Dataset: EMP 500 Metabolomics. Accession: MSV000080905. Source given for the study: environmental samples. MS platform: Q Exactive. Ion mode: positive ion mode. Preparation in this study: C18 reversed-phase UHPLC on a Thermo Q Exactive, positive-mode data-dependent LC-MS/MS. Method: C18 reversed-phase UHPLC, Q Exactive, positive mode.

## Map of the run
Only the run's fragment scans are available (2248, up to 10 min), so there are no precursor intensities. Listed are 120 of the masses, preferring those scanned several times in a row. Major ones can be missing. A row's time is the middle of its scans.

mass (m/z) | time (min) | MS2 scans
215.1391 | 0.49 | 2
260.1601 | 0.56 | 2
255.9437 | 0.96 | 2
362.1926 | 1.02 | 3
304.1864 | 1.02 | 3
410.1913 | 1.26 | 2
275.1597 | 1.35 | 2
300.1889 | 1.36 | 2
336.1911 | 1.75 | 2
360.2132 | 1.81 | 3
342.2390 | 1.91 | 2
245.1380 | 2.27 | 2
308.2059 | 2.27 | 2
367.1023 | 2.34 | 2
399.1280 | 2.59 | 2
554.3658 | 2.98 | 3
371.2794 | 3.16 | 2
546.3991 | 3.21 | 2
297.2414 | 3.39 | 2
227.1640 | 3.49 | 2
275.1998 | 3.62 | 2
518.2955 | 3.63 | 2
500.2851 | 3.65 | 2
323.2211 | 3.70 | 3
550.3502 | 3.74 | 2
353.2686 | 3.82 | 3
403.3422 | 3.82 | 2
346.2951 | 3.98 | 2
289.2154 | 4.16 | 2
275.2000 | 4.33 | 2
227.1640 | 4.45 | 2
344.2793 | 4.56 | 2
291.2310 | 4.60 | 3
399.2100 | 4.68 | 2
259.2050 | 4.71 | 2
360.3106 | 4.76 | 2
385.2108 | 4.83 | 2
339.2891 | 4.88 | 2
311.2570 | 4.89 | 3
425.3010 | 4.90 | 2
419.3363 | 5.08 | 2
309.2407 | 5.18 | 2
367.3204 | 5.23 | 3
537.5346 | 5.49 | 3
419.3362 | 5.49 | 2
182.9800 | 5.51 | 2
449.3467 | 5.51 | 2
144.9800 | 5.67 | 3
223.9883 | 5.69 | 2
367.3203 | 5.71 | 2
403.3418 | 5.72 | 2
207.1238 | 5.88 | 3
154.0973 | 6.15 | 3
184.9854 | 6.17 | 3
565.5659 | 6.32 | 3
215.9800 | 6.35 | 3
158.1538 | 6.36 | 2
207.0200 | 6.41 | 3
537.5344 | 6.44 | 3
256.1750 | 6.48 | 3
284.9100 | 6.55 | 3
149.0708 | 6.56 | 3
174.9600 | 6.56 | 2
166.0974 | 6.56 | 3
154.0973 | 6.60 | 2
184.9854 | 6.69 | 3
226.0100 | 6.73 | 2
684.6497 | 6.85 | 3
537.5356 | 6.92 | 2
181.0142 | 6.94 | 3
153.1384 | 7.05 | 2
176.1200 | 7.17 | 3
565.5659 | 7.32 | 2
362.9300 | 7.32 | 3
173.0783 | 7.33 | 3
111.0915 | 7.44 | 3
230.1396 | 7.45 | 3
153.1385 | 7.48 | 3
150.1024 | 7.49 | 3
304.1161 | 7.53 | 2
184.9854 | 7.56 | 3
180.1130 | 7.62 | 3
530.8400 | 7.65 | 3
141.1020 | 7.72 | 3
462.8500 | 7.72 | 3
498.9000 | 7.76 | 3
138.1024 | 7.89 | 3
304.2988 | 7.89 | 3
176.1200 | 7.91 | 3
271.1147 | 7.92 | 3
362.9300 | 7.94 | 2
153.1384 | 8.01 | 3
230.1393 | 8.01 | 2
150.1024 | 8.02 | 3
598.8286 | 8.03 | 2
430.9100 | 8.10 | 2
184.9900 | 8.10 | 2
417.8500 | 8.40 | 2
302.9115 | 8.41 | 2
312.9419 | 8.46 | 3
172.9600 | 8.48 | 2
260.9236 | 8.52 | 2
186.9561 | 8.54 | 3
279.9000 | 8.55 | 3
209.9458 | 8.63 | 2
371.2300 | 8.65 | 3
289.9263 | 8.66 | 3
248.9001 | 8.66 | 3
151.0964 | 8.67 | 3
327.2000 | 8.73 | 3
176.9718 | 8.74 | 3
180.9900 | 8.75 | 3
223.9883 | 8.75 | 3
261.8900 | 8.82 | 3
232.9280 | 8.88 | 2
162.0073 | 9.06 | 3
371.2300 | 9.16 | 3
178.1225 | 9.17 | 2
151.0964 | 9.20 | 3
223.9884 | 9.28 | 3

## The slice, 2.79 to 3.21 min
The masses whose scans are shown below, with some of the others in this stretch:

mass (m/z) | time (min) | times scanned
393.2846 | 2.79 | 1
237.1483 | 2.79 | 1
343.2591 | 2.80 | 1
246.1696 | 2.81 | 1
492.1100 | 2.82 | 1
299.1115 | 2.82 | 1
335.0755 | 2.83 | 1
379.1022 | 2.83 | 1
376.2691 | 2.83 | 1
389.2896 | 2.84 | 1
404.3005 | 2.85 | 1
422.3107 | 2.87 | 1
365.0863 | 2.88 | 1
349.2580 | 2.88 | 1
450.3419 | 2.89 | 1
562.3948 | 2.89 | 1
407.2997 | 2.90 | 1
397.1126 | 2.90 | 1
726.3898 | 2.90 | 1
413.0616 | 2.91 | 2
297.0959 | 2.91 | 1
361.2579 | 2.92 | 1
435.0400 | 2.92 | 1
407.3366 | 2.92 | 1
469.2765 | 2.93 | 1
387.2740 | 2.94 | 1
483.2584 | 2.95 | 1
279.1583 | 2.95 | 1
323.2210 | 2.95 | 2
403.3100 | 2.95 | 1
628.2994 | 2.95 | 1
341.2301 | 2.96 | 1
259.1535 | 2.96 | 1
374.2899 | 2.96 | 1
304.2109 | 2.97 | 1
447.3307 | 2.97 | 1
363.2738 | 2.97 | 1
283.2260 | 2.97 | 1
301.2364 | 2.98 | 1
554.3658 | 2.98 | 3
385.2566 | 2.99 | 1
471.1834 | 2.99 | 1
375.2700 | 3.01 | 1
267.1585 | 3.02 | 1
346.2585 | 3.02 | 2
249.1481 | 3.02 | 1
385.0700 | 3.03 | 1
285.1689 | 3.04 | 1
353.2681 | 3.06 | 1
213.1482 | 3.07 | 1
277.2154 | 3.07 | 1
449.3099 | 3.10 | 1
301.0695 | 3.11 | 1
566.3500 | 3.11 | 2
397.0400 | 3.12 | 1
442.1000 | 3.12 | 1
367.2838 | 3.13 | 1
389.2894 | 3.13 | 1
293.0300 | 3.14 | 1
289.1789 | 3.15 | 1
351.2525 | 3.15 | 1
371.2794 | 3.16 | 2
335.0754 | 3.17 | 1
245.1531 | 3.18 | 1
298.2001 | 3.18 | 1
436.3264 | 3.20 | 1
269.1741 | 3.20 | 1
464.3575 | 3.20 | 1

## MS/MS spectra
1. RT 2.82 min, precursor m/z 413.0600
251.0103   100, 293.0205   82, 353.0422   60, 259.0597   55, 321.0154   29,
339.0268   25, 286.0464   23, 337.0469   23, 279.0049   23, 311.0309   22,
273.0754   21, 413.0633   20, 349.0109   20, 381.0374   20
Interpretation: Likely formula C18H17ClO9 ([M+H]+, ion C18H18ClO9+).
Peak formulas, by exact mass: 251.0103: C12H8ClO4+ | 259.0597: C14H11O5+ | 273.0754: C15H13O5+ | 279.0049: C13H8ClO5+ | 293.0205: C14H10ClO5+ | 311.0309: C14H12ClO6+ | 321.0154: C15H10ClO6+ | 337.0469: C16H14ClO6+ | 339.0268: C15H12ClO7+ | 349.0109: C16H10ClO7+ | 353.0422: C16H14ClO7+ | 381.0374: C17H14ClO8+ | 413.0633: C18H18ClO9+ precursor

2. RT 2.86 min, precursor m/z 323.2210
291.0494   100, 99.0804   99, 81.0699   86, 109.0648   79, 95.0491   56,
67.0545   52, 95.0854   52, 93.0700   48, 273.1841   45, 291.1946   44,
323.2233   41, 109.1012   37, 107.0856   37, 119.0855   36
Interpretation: Ion formula C19H31O4+; adduct and structure open.
Peak formulas, by exact mass: 67.0545: C5H7+ | 81.0699: C6H9+ | 93.0700: C7H9+ | 95.0491: C6H7O+ | 95.0854: C7H11+ | 99.0804: C6H11O+ | 107.0856: C8H11+ | 109.0648: C7H9O+ | 109.1012: C8H13+ | 119.0855: C9H11+ | 273.1841: C18H25O2+ | 291.1946: C18H27O3+ | 323.2233: C19H31O4+ precursor

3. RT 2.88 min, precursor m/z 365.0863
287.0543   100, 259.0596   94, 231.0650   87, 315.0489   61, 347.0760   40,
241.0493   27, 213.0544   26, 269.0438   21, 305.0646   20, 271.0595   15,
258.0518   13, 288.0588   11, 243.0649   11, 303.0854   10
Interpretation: Likely formula C17H16O9 ([M+H]+, ion C17H17O9+).
Peak formulas, by exact mass: 213.0544: C13H9O3+ | 231.0650: C13H11O4+ | 241.0493: C14H9O4+ | 243.0649: C14H11O4+ | 258.0518: C14H10O5+• | 259.0596: C14H11O5+ | 269.0438: C15H9O5+ | 271.0595: C15H11O5+ | 287.0543: C15H11O6+ | 303.0854: C16H15O6+ | 305.0646: C15H13O7+ | 315.0489: C16H11O7+ | 347.0760: C17H15O8+

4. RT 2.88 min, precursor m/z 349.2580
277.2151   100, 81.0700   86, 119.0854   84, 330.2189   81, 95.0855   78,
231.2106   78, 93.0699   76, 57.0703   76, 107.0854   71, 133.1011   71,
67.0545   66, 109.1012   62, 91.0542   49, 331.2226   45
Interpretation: Likely formula C18H36O6 ([M+H]+, ion C18H37O6+). Likely class: Fatty Acyls.
Peak formulas, by exact mass: 57.0703: C4H9+ | 67.0545: C5H7+ | 81.0700: C6H9+ | 91.0542: C7H7+ | 93.0699: C7H9+ | 95.0855: C7H11+ | 107.0854: C8H11+ | 109.1012: C8H13+ | 119.0854: C9H11+ | 133.1011: C10H13+ | 231.2106: C17H27+ | 277.2151: C18H29O2+
Possible structures for C18H36O6 [M+H]+ (probability): 9,10,12,13-Tetrahydroxyoctadecanoic acid, CCCCCC(O)C(O)CC(O)C(O)CCCCCCCC(=O)O 0.18 | O=C(O)CCCCCCCC(O)CCC(O)C(O)CCCCCO (in silico) 0.05 | something else 0.77

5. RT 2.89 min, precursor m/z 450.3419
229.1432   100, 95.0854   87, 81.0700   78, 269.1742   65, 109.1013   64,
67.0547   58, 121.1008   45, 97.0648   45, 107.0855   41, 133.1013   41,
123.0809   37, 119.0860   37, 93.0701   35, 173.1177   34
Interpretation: Ranked ion formulas (unconfirmed): C23H48NO7+ 0.56. Assuming C23H48NO7+: assigned ions: 229.1432 C12H21O4+, 173.1177 C9H17O3+, 133.1013 C10H13+, 123.0809 C8H11O+, 121.1008 C9H13+, 119.0860 C9H11+, 109.1013 C8H13+, 107.0855 C8H11+, 97.0648 C6H9O+, 95.0854 C7H11+, 93.0701 C7H9+, 81.0700 C6H9+, 67.0547 C5H7+. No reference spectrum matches.

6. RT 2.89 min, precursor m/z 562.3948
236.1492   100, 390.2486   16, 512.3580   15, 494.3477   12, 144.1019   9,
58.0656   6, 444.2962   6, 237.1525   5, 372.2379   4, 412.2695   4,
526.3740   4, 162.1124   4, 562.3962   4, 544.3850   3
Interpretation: Ion formula probably C29H56NO9+.
Peak formulas, by exact mass: 58.0656: C3H8N+ | 144.1019: C7H14NO2+ | 236.1492: C10H22NO5+ | 372.2379: C19H34NO6+ | 390.2486: C19H36NO7+ | 444.2962: C23H42NO7+ | 494.3477: C28H48NO6+ | 512.3580: C28H50NO7+ | 562.3962: C29H56NO9+ precursor

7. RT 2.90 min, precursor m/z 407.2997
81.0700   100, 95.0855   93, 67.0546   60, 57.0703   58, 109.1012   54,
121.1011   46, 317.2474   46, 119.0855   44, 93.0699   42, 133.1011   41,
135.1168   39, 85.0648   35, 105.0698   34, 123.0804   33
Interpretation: Likely formula C21H42O7 ([M+H]+, ion C21H43O7+). This scan alone may not settle the call.
Peak formulas, by exact mass: 57.0703: C4H9+ | 67.0546: C5H7+ | 81.0700: C6H9+ | 85.0648: C5H9O+ | 93.0699: C7H9+ | 95.0855: C7H11+ | 105.0698: C8H9+ | 109.1012: C8H13+ | 119.0855: C9H11+ | 121.1011: C9H13+ | 123.0804: C8H11O+ | 133.1011: C10H13+ | 135.1168: C10H15+ | 317.2474: C21H33O2+

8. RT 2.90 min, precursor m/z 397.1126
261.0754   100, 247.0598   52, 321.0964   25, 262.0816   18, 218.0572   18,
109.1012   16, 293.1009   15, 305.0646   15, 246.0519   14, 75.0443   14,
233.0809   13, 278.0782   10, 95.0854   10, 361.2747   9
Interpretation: Ion formula probably C18H21O10+.
Peak formulas, by exact mass: 75.0443: C3H7O2+ | 95.0854: C7H11+ | 109.1012: C8H13+ | 218.0572: C12H10O4+• | 233.0809: C13H13O4+ | 246.0519: C13H10O5+• | 247.0598: C13H11O5+ | 261.0754: C14H13O5+ | 293.1009: C15H17O6+ | 305.0646: C15H13O7+ | 321.0964: C16H17O7+
Possible structures for C18H20O10 [M+H]+ (probability): tetramethyl 2,6-dioxoadamantane-1,3,5,7-tetracarboxylate, COC(=O)C12CC3(C(=O)OC)CC(C(=O)OC)(CC(C(=O)OC)(C1)C3=O)C2=O 0.31 | something else 0.69

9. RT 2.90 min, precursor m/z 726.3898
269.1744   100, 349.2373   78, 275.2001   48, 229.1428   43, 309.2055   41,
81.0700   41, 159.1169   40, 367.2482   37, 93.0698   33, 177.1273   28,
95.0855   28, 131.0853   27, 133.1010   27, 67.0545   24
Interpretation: Ion formula probably C33H60NO16+.
Peak formulas, by exact mass: 67.0545: C5H7+ | 81.0700: C6H9+ | 93.0698: C7H9+ | 95.0855: C7H11+ | 131.0853: C10H11+ | 133.1010: C10H13+ | 159.1169: C12H15+ | 177.1273: C12H17O+ | 229.1428: C12H21O4+ | 269.1744: C15H25O4+ | 275.2001: C18H27O2+ | 309.2055: C18H29O4+ | 349.2373: C21H33O4+ | 367.2482: C21H35O5+

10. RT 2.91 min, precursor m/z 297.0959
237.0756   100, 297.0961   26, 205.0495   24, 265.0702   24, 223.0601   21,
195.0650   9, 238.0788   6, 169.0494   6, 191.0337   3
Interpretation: Ion formula probably C14H17O7+.
Peak formulas, by exact mass: 169.0494: C8H9O4+ | 195.0650: C10H11O4+ | 205.0495: C11H9O4+ | 223.0601: C11H11O5+ | 237.0756: C12H13O5+ | 265.0702: C13H13O6+ | 297.0961: C14H17O7+ precursor

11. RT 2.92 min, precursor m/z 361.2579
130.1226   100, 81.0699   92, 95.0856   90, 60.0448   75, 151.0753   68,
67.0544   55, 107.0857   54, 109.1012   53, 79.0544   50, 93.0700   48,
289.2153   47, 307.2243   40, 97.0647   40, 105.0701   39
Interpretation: Fragments with one fitting formula: 109.1012 C8H13+, 107.0857 C8H11+, 105.0701 C8H9+, 95.0856 C7H11+, 93.0700 C7H9+, 81.0699 C6H9+, 79.0544 C6H7+, 67.0544 C5H7+, 60.0448 C2H6NO+. No confident formula. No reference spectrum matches.

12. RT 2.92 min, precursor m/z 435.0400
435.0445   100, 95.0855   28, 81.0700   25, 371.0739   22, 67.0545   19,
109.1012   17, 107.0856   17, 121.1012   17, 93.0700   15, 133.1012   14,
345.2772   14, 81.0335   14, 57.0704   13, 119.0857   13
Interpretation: Fragments with one fitting formula: 133.1012 C10H13+, 121.1012 C9H13+, 119.0857 C9H11+, 109.1012 C8H13+, 107.0856 C8H11+, 95.0855 C7H11+, 93.0700 C7H9+, 81.0700 C6H9+, 81.0335 C5H5O+, 67.0545 C5H7+, 57.0704 C4H9+. No confident formula. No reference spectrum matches.

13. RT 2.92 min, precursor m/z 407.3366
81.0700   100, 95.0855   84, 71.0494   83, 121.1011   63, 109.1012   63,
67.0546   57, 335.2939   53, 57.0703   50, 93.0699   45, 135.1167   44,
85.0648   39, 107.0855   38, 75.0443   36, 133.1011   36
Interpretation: Ranked ion formulas (unconfirmed): C22H47O6+ 0.71. The first would be C22H46O6 as [M+H]+. Assuming C22H47O6+: fragment formulas: 335.2939 C22H39O2+, 135.1167 C10H15+, 133.1011 C10H13+, 121.1011 C9H13+, 109.1012 C8H13+, 107.0855 C8H11+, 95.0855 C7H11+, 93.0699 C7H9+, 85.0648 C5H9O+, 81.0700 C6H9+, 75.0443 C3H7O2+, 71.0494 C4H7O+, 67.0546 C5H7+, 57.0703 C4H9+. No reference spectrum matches.

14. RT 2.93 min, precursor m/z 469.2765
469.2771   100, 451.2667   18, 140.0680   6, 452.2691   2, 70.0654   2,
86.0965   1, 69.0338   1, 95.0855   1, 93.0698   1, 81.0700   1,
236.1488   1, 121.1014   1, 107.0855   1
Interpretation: [M+H]+ of C21H36N6O6; best candidate, uncertain: O=C(O)CCCCCNc1nc(NCCCCCC(=O)O)nc(NCCCCCC(=O)O)n1.
Peak formulas, by exact mass: 69.0338: C4H5O+ | 70.0654: C4H8N+ | 86.0965: C5H12N+ | 93.0698: C7H9+ | 95.0855: C7H11+ | 451.2667: C21H35N6O5+ | 469.2771: C21H37N6O6+ precursor
Possible structures for C21H36N6O6 [M+H]+ (probability): O=C(O)CCCCCNc1nc(NCCCCCC(=O)O)nc(NCCCCCC(=O)O)n1 0.66 | something else 0.34

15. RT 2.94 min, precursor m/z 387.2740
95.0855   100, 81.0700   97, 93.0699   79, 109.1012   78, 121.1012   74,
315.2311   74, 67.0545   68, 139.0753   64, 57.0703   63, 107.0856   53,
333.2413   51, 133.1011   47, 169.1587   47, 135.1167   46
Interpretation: Fragments with one fitting formula: 135.1167 C10H15+, 133.1011 C10H13+, 121.1012 C9H13+, 109.1012 C8H13+, 107.0856 C8H11+, 95.0855 C7H11+, 93.0699 C7H9+, 81.0700 C6H9+, 67.0545 C5H7+, 57.0703 C4H9+. No confident formula. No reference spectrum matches.

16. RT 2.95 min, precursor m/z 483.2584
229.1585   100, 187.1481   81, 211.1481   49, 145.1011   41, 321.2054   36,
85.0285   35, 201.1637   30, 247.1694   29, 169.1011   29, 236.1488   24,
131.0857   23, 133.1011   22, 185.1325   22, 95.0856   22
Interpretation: Mass differences fit C6H10O5 to 321.2054. Fragments with one fitting formula: 169.1011 C13H13+, 145.1011 C11H13+, 133.1011 C10H13+, 131.0857 C10H11+, 95.0856 C7H11+, 85.0285 C4H5O2+. No confident formula. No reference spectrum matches.

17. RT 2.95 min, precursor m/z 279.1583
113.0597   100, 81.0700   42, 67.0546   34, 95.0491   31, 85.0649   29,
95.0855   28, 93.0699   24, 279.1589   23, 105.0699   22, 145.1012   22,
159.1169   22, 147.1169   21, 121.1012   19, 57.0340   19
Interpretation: Ion formula C16H23O4+; adduct and structure open.
Peak formulas, by exact mass: 57.0340: C3H5O+ | 67.0546: C5H7+ | 81.0700: C6H9+ | 85.0649: C5H9O+ | 93.0699: C7H9+ | 95.0491: C6H7O+ | 95.0855: C7H11+ | 105.0699: C8H9+ | 113.0597: C6H9O2+ | 121.1012: C9H13+ | 145.1012: C11H13+ | 147.1169: C11H15+ | 159.1169: C12H15+ | 279.1589: C16H23O4+ precursor
Possible structures for C16H22O4 [M+H]+ (probability): dimethyl tetradeca-2,4,6,8-tetraenedioate, COC(=O)C=CC=CC=CC=CCCCCC(=O)OC 0.18 | something else 0.82

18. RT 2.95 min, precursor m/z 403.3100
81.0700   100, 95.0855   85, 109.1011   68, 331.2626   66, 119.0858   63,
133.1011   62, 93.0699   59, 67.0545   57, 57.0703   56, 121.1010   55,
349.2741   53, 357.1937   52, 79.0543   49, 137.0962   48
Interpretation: Fragments with one fitting formula: 137.0962 C9H13O+, 133.1011 C10H13+, 121.1010 C9H13+, 119.0858 C9H11+, 109.1011 C8H13+, 95.0855 C7H11+, 93.0699 C7H9+, 81.0700 C6H9+, 79.0543 C6H7+, 67.0545 C5H7+, 57.0703 C4H9+. No confident formula. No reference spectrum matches.

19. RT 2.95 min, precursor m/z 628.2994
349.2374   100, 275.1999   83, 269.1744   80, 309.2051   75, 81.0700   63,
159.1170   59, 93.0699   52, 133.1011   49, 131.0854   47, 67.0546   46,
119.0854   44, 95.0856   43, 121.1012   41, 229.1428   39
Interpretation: Fragments with one fitting formula: 159.1170 C12H15+, 133.1011 C10H13+, 131.0854 C10H11+, 121.1012 C9H13+, 119.0854 C9H11+, 95.0856 C7H11+, 93.0699 C7H9+, 81.0700 C6H9+, 67.0546 C5H7+. No confident formula. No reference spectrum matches.

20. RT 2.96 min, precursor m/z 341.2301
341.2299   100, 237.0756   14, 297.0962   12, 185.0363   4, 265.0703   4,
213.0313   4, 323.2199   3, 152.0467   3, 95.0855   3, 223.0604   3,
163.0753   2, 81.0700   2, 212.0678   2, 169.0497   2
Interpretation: Mass differences fit H2O to 323.2199. Fragments with one fitting formula: 95.0855 C7H11+, 81.0700 C6H9+. No confident formula. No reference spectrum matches.

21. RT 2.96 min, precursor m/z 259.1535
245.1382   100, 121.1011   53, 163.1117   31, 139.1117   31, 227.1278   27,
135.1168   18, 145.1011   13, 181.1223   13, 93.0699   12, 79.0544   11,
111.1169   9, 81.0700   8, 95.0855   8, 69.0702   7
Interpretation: Likely formula C13H22O5 ([M+H]+, ion C13H23O5+).
Peak formulas, by exact mass: 69.0702: C5H9+ | 79.0544: C6H7+ | 81.0700: C6H9+ | 93.0699: C7H9+ | 95.0855: C7H11+ | 111.1169: C8H15+ | 121.1011: C9H13+ | 135.1168: C10H15+ | 139.1117: C9H15O+ | 145.1011: C11H13+ | 163.1117: C11H15O+ | 181.1223: C11H17O2+ | 227.1278: C12H19O4+ | 245.1382: C12H21O5+

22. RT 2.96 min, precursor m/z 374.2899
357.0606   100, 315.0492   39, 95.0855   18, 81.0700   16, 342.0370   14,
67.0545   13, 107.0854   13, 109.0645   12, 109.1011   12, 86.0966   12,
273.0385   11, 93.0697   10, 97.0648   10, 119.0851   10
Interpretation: Ion formula C20H40NO5+; adduct and structure open. This scan alone may not settle the call. Much of the strong signal is not assigned to this ion.

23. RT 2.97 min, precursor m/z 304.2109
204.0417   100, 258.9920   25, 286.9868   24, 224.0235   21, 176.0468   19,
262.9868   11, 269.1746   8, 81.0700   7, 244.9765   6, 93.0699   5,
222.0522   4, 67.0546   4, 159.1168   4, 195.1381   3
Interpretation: Ion formula C15H30NO5+; adduct and structure open. This scan alone may not settle the call. Much of the strong signal is not assigned to this ion.

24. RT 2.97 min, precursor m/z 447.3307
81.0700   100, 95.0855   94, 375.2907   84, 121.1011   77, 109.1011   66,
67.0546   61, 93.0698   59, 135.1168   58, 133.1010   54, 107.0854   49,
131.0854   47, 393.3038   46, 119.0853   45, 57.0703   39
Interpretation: Fragments with one fitting formula: 135.1168 C10H15+, 133.1010 C10H13+, 131.0854 C10H11+, 121.1011 C9H13+, 119.0853 C9H11+, 109.1011 C8H13+, 107.0854 C8H11+, 95.0855 C7H11+, 93.0698 C7H9+, 81.0700 C6H9+, 67.0546 C5H7+, 57.0703 C4H9+. No confident formula. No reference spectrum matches.

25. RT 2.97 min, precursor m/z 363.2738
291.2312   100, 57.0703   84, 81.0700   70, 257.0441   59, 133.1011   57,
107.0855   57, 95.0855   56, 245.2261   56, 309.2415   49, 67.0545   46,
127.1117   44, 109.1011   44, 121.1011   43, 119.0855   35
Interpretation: Likely formula C19H38O6 ([M+H]+, ion C19H39O6+). This scan alone may not settle the call.
Peak formulas, by exact mass: 57.0703: C4H9+ | 67.0545: C5H7+ | 81.0700: C6H9+ | 95.0855: C7H11+ | 107.0855: C8H11+ | 109.1011: C8H13+ | 119.0855: C9H11+ | 121.1011: C9H13+ | 127.1117: C8H15O+ | 133.1011: C10H13+ | 245.2261: C18H29+ | 291.2312: C19H31O2+ | 309.2415: C19H33O3+

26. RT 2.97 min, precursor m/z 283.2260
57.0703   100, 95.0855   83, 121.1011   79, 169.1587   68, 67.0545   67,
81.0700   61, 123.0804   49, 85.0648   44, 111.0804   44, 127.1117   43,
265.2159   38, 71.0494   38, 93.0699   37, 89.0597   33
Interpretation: Ion formula C17H31O3+; adduct and structure open.
Peak formulas, by exact mass: 57.0703: C4H9+ | 67.0545: C5H7+ | 71.0494: C4H7O+ | 81.0700: C6H9+ | 85.0648: C5H9O+ | 93.0699: C7H9+ | 95.0855: C7H11+ | 111.0804: C7H11O+ | 121.1011: C9H13+ | 123.0804: C8H11O+ | 127.1117: C8H15O+ | 169.1587: C11H21O+ | 265.2159: C17H29O2+

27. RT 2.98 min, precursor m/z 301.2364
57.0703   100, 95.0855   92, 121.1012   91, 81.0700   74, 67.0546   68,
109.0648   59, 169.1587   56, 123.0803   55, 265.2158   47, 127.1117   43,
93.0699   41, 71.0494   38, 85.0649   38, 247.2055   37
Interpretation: Mass differences fit 2 H2O to 265.2158, 3 H2O to 247.2055. Fragments with one fitting formula: 95.0855 C7H11+, 93.0699 C7H9+, 85.0649 C5H9O+, 81.0700 C6H9+, 71.0494 C4H7O+, 67.0546 C5H7+, 57.0703 C4H9+. No confident formula. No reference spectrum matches.

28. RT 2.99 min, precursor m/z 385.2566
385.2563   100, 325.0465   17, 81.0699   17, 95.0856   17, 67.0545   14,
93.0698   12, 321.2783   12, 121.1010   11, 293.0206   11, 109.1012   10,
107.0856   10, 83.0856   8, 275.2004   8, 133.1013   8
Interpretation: Appears at about the same time as scan 25, and the two masses fit one molecule, C19H38O6, as [M+H]+ there and [M+Na]+ here. Going by this scan only: Fragments with one fitting formula: 133.1013 C10H13+, 121.1010 C9H13+, 109.1012 C8H13+, 107.0856 C8H11+, 95.0856 C7H11+, 93.0698 C7H9+, 83.0856 C6H11+, 81.0699 C6H9+, 67.0545 C5H7+. No confident formula. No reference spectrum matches.

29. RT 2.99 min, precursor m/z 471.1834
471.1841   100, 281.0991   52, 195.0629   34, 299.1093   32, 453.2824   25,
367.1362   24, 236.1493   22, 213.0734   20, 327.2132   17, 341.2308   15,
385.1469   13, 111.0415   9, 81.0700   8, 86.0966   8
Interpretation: Fragments with one fitting formula: 86.0966 C5H12N+, 81.0700 C6H9+. No confident formula. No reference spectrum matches.

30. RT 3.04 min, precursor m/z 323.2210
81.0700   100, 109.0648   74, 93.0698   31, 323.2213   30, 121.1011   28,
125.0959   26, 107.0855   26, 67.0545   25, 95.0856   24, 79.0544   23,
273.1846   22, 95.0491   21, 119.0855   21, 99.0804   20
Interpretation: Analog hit: FA 18:3;O2 | [M+H-H2O]+ | delta +30.0106 | +CH2O. Ion formula C19H31O4+. The scaffold is a hypothesis.
Peak formulas, by exact mass: 67.0545: C5H7+ | 79.0544: C6H7+ | 81.0700: C6H9+ | 93.0698: C7H9+ | 95.0491: C6H7O+ | 95.0856: C7H11+ | 99.0804: C6H11O+ | 107.0855: C8H11+ | 109.0648: C7H9O+ | 119.0855: C9H11+ | 121.1011: C9H13+ | 125.0959: C8H13O+ | 323.2213: C19H31O4+ precursor

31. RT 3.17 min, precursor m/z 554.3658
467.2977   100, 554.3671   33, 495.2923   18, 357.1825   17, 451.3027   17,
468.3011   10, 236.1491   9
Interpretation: Ion formula probably C30H52NO8+. This scan alone may not settle the call.
Peak formulas, by exact mass: 236.1491: C10H22NO5+ | 467.2977: C26H43O7+ | 554.3671: C30H52NO8+ precursor

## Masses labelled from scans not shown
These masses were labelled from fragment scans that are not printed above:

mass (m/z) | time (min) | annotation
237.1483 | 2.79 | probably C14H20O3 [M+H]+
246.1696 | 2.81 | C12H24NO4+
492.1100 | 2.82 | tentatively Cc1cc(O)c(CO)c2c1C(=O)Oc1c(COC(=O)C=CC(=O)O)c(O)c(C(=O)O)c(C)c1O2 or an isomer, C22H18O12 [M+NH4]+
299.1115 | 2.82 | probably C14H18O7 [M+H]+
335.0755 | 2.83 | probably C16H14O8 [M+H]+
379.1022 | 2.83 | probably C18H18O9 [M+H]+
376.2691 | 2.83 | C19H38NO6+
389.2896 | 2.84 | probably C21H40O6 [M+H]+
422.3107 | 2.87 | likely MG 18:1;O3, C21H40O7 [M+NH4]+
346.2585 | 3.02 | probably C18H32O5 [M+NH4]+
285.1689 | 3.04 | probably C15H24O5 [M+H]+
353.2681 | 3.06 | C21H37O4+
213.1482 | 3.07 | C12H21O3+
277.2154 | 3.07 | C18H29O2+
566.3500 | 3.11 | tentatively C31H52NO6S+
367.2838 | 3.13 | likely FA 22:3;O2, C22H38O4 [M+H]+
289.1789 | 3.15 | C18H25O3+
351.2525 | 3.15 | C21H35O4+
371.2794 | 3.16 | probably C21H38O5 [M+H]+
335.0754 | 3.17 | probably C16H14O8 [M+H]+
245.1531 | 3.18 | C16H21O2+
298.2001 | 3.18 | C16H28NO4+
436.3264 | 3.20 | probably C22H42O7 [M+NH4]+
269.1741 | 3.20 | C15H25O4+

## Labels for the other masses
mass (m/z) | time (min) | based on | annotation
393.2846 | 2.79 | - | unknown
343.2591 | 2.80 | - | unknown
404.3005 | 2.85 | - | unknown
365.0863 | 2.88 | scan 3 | probably C17H16O9 [M+H]+
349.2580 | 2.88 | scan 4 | probably C18H36O6 [M+H]+
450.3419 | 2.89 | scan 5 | unknown
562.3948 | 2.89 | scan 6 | tentatively C29H56NO9+
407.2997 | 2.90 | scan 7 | probably C21H42O7 [M+H]+
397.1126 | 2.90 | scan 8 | tentatively C18H21O10+
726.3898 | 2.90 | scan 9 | tentatively C33H60NO16+
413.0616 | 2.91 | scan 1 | probably C18H17ClO9 [M+H]+
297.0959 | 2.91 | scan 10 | tentatively C14H17O7+
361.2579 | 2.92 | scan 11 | unknown
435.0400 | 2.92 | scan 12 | unknown
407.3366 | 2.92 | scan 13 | unknown
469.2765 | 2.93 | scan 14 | tentatively O=C(O)CCCCCNc1nc(NCCCCCC(=O)O)nc(NCCCCCC(=O)O)n1, C21H36N6O6 [M+H]+, usually a lab contaminant
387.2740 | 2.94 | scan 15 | unknown
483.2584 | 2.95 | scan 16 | unknown
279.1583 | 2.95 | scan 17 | C16H23O4+
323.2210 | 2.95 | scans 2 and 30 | C19H31O4+
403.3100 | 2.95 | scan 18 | unknown
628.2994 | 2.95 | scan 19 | unknown
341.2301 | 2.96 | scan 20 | unknown
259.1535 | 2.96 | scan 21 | probably C13H22O5 [M+H]+
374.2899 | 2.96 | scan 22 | probably C20H40NO5+ (the spectrum may be mixed)
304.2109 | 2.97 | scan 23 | probably C15H30NO5+ (the spectrum may be mixed)
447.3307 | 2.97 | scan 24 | unknown
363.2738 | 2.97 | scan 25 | probably C19H38O6 [M+H]+
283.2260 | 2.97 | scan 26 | C17H31O3+
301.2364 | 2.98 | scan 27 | unknown
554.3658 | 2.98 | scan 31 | tentatively C30H52NO8+
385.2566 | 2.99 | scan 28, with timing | probably [M+Na]+ of the molecule that gives 363.2738 (C19H38O6)
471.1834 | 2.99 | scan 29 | unknown
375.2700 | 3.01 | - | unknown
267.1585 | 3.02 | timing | probably [M+H-H2O]+ of the molecule that gives 285.1689 (C15H24O5)
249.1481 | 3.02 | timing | probably [M+H-2H2O]+ of the molecule that gives 285.1689 (C15H24O5)
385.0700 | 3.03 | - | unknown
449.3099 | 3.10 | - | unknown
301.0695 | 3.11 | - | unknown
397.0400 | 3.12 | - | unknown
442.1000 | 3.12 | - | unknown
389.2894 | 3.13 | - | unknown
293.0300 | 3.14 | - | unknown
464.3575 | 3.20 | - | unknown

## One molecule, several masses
- At 2.97 min, 2 masses probably come from one molecule, C19H38O6: 363.2738 [M+H]+ and 385.2566 [M+Na]+.
- At 3.04 min, 3 masses probably come from one molecule, C15H24O5: 285.1689 [M+H]+, 267.1585 [M+H-H2O]+ and 249.1481 [M+H-2H2O]+.